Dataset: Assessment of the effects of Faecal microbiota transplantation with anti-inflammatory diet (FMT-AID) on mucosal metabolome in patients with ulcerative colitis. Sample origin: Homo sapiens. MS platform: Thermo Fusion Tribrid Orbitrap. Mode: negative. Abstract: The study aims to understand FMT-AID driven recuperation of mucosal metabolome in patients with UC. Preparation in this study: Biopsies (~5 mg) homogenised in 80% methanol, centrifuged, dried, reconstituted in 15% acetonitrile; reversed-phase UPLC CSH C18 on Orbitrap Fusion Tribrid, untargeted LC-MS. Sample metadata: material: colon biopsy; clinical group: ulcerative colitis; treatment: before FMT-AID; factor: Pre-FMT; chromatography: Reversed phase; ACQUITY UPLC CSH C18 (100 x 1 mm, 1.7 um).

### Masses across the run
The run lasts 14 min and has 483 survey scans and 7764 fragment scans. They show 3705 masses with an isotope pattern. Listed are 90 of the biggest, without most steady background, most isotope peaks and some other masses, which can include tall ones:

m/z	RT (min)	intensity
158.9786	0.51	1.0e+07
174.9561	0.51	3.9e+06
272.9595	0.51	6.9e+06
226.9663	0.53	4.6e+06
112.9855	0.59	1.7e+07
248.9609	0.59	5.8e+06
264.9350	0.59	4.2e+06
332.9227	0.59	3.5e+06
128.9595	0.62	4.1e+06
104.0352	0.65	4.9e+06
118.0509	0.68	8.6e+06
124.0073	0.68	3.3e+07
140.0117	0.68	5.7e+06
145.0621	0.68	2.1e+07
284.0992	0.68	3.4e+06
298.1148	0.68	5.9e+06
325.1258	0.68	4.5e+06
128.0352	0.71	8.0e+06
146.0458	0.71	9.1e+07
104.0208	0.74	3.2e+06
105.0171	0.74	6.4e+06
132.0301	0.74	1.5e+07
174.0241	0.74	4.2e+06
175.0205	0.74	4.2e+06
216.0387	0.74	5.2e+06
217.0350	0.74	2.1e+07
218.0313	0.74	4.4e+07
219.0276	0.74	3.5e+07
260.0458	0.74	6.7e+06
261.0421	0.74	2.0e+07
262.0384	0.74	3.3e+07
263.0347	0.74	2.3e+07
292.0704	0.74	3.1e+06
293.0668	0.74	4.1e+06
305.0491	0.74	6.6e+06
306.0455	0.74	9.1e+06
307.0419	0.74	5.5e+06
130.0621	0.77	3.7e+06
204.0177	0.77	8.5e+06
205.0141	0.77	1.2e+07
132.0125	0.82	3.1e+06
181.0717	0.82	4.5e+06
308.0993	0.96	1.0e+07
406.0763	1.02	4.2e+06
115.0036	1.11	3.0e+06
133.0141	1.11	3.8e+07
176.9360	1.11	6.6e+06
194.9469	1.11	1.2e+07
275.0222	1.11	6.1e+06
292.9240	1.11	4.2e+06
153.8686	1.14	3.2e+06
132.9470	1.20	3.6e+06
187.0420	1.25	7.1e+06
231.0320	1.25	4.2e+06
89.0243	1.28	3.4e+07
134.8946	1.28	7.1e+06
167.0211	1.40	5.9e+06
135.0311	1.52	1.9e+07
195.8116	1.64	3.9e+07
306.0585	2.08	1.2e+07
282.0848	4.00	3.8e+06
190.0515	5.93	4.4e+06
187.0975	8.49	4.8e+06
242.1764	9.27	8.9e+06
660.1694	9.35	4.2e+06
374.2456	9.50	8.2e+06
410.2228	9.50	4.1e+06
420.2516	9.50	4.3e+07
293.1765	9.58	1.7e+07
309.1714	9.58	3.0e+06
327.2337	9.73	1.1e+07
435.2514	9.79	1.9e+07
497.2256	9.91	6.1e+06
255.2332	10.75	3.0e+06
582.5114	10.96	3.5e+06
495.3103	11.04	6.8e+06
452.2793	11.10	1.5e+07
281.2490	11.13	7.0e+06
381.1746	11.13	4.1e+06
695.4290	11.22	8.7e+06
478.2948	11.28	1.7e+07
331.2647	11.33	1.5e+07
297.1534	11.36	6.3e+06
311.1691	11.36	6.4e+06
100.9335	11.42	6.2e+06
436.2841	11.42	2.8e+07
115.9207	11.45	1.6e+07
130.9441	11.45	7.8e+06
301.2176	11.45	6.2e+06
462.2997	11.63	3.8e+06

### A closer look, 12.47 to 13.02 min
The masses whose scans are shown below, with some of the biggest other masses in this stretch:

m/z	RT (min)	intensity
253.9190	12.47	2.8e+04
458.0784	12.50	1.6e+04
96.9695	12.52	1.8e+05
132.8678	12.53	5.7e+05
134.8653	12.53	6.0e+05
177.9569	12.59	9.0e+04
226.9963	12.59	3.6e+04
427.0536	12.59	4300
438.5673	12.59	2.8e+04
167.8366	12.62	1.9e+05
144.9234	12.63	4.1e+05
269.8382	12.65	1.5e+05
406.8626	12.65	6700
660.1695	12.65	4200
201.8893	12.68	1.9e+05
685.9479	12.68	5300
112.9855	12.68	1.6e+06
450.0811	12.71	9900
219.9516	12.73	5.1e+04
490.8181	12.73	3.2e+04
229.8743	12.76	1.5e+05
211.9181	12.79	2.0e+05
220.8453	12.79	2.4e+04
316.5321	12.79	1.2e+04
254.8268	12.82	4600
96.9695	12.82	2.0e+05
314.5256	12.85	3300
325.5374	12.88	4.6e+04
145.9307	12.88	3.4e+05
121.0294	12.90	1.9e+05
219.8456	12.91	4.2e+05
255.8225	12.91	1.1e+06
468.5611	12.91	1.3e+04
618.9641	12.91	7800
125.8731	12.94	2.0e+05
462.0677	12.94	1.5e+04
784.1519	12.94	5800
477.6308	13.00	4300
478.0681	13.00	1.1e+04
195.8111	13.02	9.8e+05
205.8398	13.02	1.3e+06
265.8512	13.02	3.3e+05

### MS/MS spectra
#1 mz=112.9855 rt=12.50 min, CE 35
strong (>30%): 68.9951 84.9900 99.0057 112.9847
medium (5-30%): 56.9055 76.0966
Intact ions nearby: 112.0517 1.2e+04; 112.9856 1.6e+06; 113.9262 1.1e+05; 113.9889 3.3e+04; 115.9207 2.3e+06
Ion formula C2F3O2-; adduct and structure open. Confidence 0.92. Class: Carboxylic acids and derivatives.
Peaks:
112.9847 C2F3O2- precursor
84.9900 CF3O- (loss of CO)
68.9951 CF3- (loss of CO2)

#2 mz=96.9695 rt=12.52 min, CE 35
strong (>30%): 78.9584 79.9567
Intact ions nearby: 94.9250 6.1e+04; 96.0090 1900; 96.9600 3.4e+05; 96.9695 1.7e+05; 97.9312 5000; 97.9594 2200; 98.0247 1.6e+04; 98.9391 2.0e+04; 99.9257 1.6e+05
Ion formula H2O4P-; adduct and structure open. Possibly formed in the source. Confidence 0.96.
Peaks:
78.9584 O3P- (loss of H2O)

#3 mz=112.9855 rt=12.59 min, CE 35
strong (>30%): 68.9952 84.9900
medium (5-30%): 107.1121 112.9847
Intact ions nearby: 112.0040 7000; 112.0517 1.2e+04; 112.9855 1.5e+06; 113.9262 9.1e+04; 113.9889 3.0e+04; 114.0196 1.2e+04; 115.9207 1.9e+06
Ion formula C2F3O2-; adduct and structure open. Confidence 0.97. Class: Carboxylic acids and derivatives.
Peaks:
112.9847 C2F3O2- precursor
84.9900 CF3O- (loss of CO)
68.9952 CF3- (loss of CO2)

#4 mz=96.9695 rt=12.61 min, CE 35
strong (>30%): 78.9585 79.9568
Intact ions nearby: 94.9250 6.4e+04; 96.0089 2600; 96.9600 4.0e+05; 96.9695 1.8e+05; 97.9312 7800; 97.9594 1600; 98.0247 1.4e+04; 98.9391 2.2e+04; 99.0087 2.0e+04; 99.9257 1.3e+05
Ion formula H2O4P-; adduct and structure open. Possibly formed in the source. Confidence 0.97.
Peaks:
78.9585 O3P- (loss of H2O)

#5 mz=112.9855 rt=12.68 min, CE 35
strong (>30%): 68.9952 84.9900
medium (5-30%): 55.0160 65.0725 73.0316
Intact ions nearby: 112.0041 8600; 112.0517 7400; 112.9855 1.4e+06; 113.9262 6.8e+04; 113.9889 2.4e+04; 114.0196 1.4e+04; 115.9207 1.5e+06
Ion formula C2F3O2-; adduct and structure open. Confidence 0.92.
Peaks:
84.9900 CF3O- (loss of CO)
68.9952 CF3- (loss of CO2)

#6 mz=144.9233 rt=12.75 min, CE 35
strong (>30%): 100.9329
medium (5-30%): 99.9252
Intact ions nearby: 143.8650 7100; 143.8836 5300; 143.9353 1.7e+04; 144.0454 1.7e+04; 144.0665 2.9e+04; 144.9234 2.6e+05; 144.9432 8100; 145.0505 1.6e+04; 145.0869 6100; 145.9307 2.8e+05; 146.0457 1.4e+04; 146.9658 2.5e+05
Reads as inorganic or metal-containing ion. Confidence 0.80.

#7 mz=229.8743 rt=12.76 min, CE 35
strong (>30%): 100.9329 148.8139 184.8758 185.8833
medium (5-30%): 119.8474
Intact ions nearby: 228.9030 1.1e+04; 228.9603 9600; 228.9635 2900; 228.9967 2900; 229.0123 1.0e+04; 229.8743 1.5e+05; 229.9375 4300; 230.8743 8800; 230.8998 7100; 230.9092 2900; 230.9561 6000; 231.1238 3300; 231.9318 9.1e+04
Reads as inorganic or metal-containing ion. Confidence 0.80.

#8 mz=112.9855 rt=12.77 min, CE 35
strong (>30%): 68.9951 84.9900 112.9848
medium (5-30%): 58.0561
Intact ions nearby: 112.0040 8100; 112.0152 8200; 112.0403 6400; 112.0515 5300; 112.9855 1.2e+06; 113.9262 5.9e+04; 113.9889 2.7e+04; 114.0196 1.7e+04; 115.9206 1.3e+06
Ion formula C2F3O2-; adduct and structure open. Confidence 0.92. Class: Carboxylic acids and derivatives.
Peaks:
112.9848 C2F3O2- precursor
84.9900 CF3O- (loss of CO)
68.9951 CF3- (loss of CO2)

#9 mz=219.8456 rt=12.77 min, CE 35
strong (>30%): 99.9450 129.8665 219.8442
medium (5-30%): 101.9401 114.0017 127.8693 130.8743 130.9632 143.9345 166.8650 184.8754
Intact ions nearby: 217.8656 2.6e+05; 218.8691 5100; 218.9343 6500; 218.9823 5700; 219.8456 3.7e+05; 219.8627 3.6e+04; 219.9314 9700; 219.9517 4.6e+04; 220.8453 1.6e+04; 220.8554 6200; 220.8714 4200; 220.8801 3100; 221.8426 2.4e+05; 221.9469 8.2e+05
Reads as inorganic or metal-containing ion. Confidence 0.80.

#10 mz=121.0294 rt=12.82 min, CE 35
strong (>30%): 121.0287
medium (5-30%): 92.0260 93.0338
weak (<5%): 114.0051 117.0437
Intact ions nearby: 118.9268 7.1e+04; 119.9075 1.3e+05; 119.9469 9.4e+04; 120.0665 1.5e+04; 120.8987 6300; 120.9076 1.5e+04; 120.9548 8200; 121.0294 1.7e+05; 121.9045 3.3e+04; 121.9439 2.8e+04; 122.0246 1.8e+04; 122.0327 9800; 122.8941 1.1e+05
Likely formula C7H6O2 ([M-H]-, ion C7H5O2-). Confidence 0.91.
Possible structures for C7H6O2 [M-H]- (probability):
4-hydroxybenzaldehyde, O=Cc1ccc(O)cc1 34%
3-Hydroxybenzaldehyde, O=Cc1cccc(O)c1 16%
2-Hydroxybenzaldehyde, O=Cc1ccccc1O 13%
none of these 37%
Peaks:
121.0287 C7H5O2- precursor
93.0338 C6H5O- (loss of CO)
92.0260 C6H4O-•

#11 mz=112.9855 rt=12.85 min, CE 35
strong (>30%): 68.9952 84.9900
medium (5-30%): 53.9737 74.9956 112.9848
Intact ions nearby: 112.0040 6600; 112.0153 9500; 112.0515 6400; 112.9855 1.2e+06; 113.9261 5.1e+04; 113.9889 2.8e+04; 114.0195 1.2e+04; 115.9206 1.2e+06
Ion formula C2F3O2-; adduct and structure open. Confidence 0.92.
Peaks:
112.9848 C2F3O2- precursor
84.9900 CF3O- (loss of CO)
68.9952 CF3- (loss of CO2)

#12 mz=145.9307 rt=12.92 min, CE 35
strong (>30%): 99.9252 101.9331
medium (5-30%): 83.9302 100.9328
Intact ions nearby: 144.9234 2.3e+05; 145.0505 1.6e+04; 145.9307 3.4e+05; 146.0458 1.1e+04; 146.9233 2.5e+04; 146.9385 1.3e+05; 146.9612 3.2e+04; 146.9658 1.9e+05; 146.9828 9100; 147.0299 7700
Reads as inorganic or metal-containing ion. Confidence 0.80.

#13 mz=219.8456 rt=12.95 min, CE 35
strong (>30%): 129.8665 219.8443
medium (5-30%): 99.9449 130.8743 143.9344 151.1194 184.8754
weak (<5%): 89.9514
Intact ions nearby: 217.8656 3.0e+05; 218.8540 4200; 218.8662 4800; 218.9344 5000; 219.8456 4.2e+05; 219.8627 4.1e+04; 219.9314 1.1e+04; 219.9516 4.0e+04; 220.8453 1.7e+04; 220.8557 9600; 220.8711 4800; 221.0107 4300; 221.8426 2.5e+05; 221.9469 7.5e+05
Reads as inorganic or metal-containing ion. Confidence 0.80.

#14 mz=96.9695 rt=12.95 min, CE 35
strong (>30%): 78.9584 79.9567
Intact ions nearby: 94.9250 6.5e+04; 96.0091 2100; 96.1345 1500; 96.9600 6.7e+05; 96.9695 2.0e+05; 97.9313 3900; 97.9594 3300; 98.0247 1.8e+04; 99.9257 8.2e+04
Ion formula H2O4P-; adduct and structure open. Possibly formed in the source. The spectrum may be mixed.

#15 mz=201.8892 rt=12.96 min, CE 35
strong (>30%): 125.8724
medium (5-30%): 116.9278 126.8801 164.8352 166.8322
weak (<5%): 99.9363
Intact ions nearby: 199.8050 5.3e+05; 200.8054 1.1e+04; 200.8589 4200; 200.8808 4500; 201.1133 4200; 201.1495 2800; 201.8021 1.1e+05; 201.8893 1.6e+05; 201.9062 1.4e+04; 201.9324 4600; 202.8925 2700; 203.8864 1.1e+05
Reads as inorganic or metal-containing ion. Confidence 0.80.

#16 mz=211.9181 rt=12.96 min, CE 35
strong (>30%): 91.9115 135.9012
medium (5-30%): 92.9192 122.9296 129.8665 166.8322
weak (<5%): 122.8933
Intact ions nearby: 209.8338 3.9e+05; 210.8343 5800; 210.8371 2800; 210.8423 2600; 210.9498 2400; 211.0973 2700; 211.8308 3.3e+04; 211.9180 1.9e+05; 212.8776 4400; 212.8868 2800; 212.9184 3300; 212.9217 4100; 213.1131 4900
Reads as inorganic or metal-containing ion. Confidence 0.80.

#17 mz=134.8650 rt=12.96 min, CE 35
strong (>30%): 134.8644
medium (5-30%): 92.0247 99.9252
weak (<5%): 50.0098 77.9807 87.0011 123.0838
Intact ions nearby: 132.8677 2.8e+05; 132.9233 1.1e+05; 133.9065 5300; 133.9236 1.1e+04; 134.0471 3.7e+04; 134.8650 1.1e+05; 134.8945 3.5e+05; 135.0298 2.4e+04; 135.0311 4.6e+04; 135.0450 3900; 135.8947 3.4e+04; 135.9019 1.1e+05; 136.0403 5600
Reads as inorganic or metal-containing ion. A better scan would help confirm this. Confidence 0.78. The spectrum may be mixed.

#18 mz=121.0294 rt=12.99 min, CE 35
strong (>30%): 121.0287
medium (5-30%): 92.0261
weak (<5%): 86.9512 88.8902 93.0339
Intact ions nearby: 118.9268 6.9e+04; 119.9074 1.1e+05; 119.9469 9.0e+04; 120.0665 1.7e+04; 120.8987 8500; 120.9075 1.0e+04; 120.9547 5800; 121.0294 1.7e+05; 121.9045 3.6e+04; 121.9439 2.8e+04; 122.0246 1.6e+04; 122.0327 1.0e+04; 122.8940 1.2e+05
Tentatively 4-hydroxybenzaldehyde, O=Cc1ccc(O)cc1 or a related isomer (C7H6O2, [M-H]-). Confidence 0.52. Class: Organooxygen compounds.
Possible structures for C7H6O2 [M-H]- (probability):
4-hydroxybenzaldehyde, O=Cc1ccc(O)cc1 47%
3-Hydroxybenzaldehyde, O=Cc1cccc(O)c1 12%
2-Hydroxybenzaldehyde, O=Cc1ccccc1O 9%
none of these 32%
Peaks:
121.0287 C7H5O2- precursor
93.0339 C6H5O- (loss of CO)
92.0261 C6H4O-•

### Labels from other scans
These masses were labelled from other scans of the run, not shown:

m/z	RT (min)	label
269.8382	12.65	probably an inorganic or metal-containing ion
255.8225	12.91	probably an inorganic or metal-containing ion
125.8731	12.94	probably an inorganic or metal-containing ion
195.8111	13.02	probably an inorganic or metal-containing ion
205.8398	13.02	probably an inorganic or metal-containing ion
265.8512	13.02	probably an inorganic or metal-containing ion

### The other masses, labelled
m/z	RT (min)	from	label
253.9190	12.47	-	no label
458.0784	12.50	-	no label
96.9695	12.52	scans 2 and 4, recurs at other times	probably H2O4P- (perhaps background, or a peak's tail)
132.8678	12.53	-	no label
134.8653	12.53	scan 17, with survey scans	probably an isotope peak of 132.8678
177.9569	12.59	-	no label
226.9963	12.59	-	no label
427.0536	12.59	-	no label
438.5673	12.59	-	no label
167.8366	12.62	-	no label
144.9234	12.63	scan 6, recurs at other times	probably an inorganic or metal-containing ion (perhaps background, or a peak's tail)
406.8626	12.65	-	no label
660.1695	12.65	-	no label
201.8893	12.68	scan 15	probably an inorganic or metal-containing ion
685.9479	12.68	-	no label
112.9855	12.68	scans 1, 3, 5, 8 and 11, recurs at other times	C2F3O2- (perhaps background, or a peak's tail)
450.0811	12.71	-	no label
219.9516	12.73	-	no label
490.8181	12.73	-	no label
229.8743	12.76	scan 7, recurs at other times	probably an inorganic or metal-containing ion (perhaps background, or a peak's tail)
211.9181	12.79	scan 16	probably an inorganic or metal-containing ion
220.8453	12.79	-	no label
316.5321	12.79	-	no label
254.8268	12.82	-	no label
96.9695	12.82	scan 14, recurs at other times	probably H2O4P- (the spectrum may be mixed) (perhaps background, or a peak's tail)
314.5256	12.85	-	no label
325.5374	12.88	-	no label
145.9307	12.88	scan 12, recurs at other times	probably an inorganic or metal-containing ion (perhaps background, or a peak's tail)
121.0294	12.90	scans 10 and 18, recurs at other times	tentatively 4-hydroxybenzaldehyde or an isomer, C7H6O2 [M-H]- (perhaps background, or a peak's tail)
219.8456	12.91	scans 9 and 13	probably an inorganic or metal-containing ion
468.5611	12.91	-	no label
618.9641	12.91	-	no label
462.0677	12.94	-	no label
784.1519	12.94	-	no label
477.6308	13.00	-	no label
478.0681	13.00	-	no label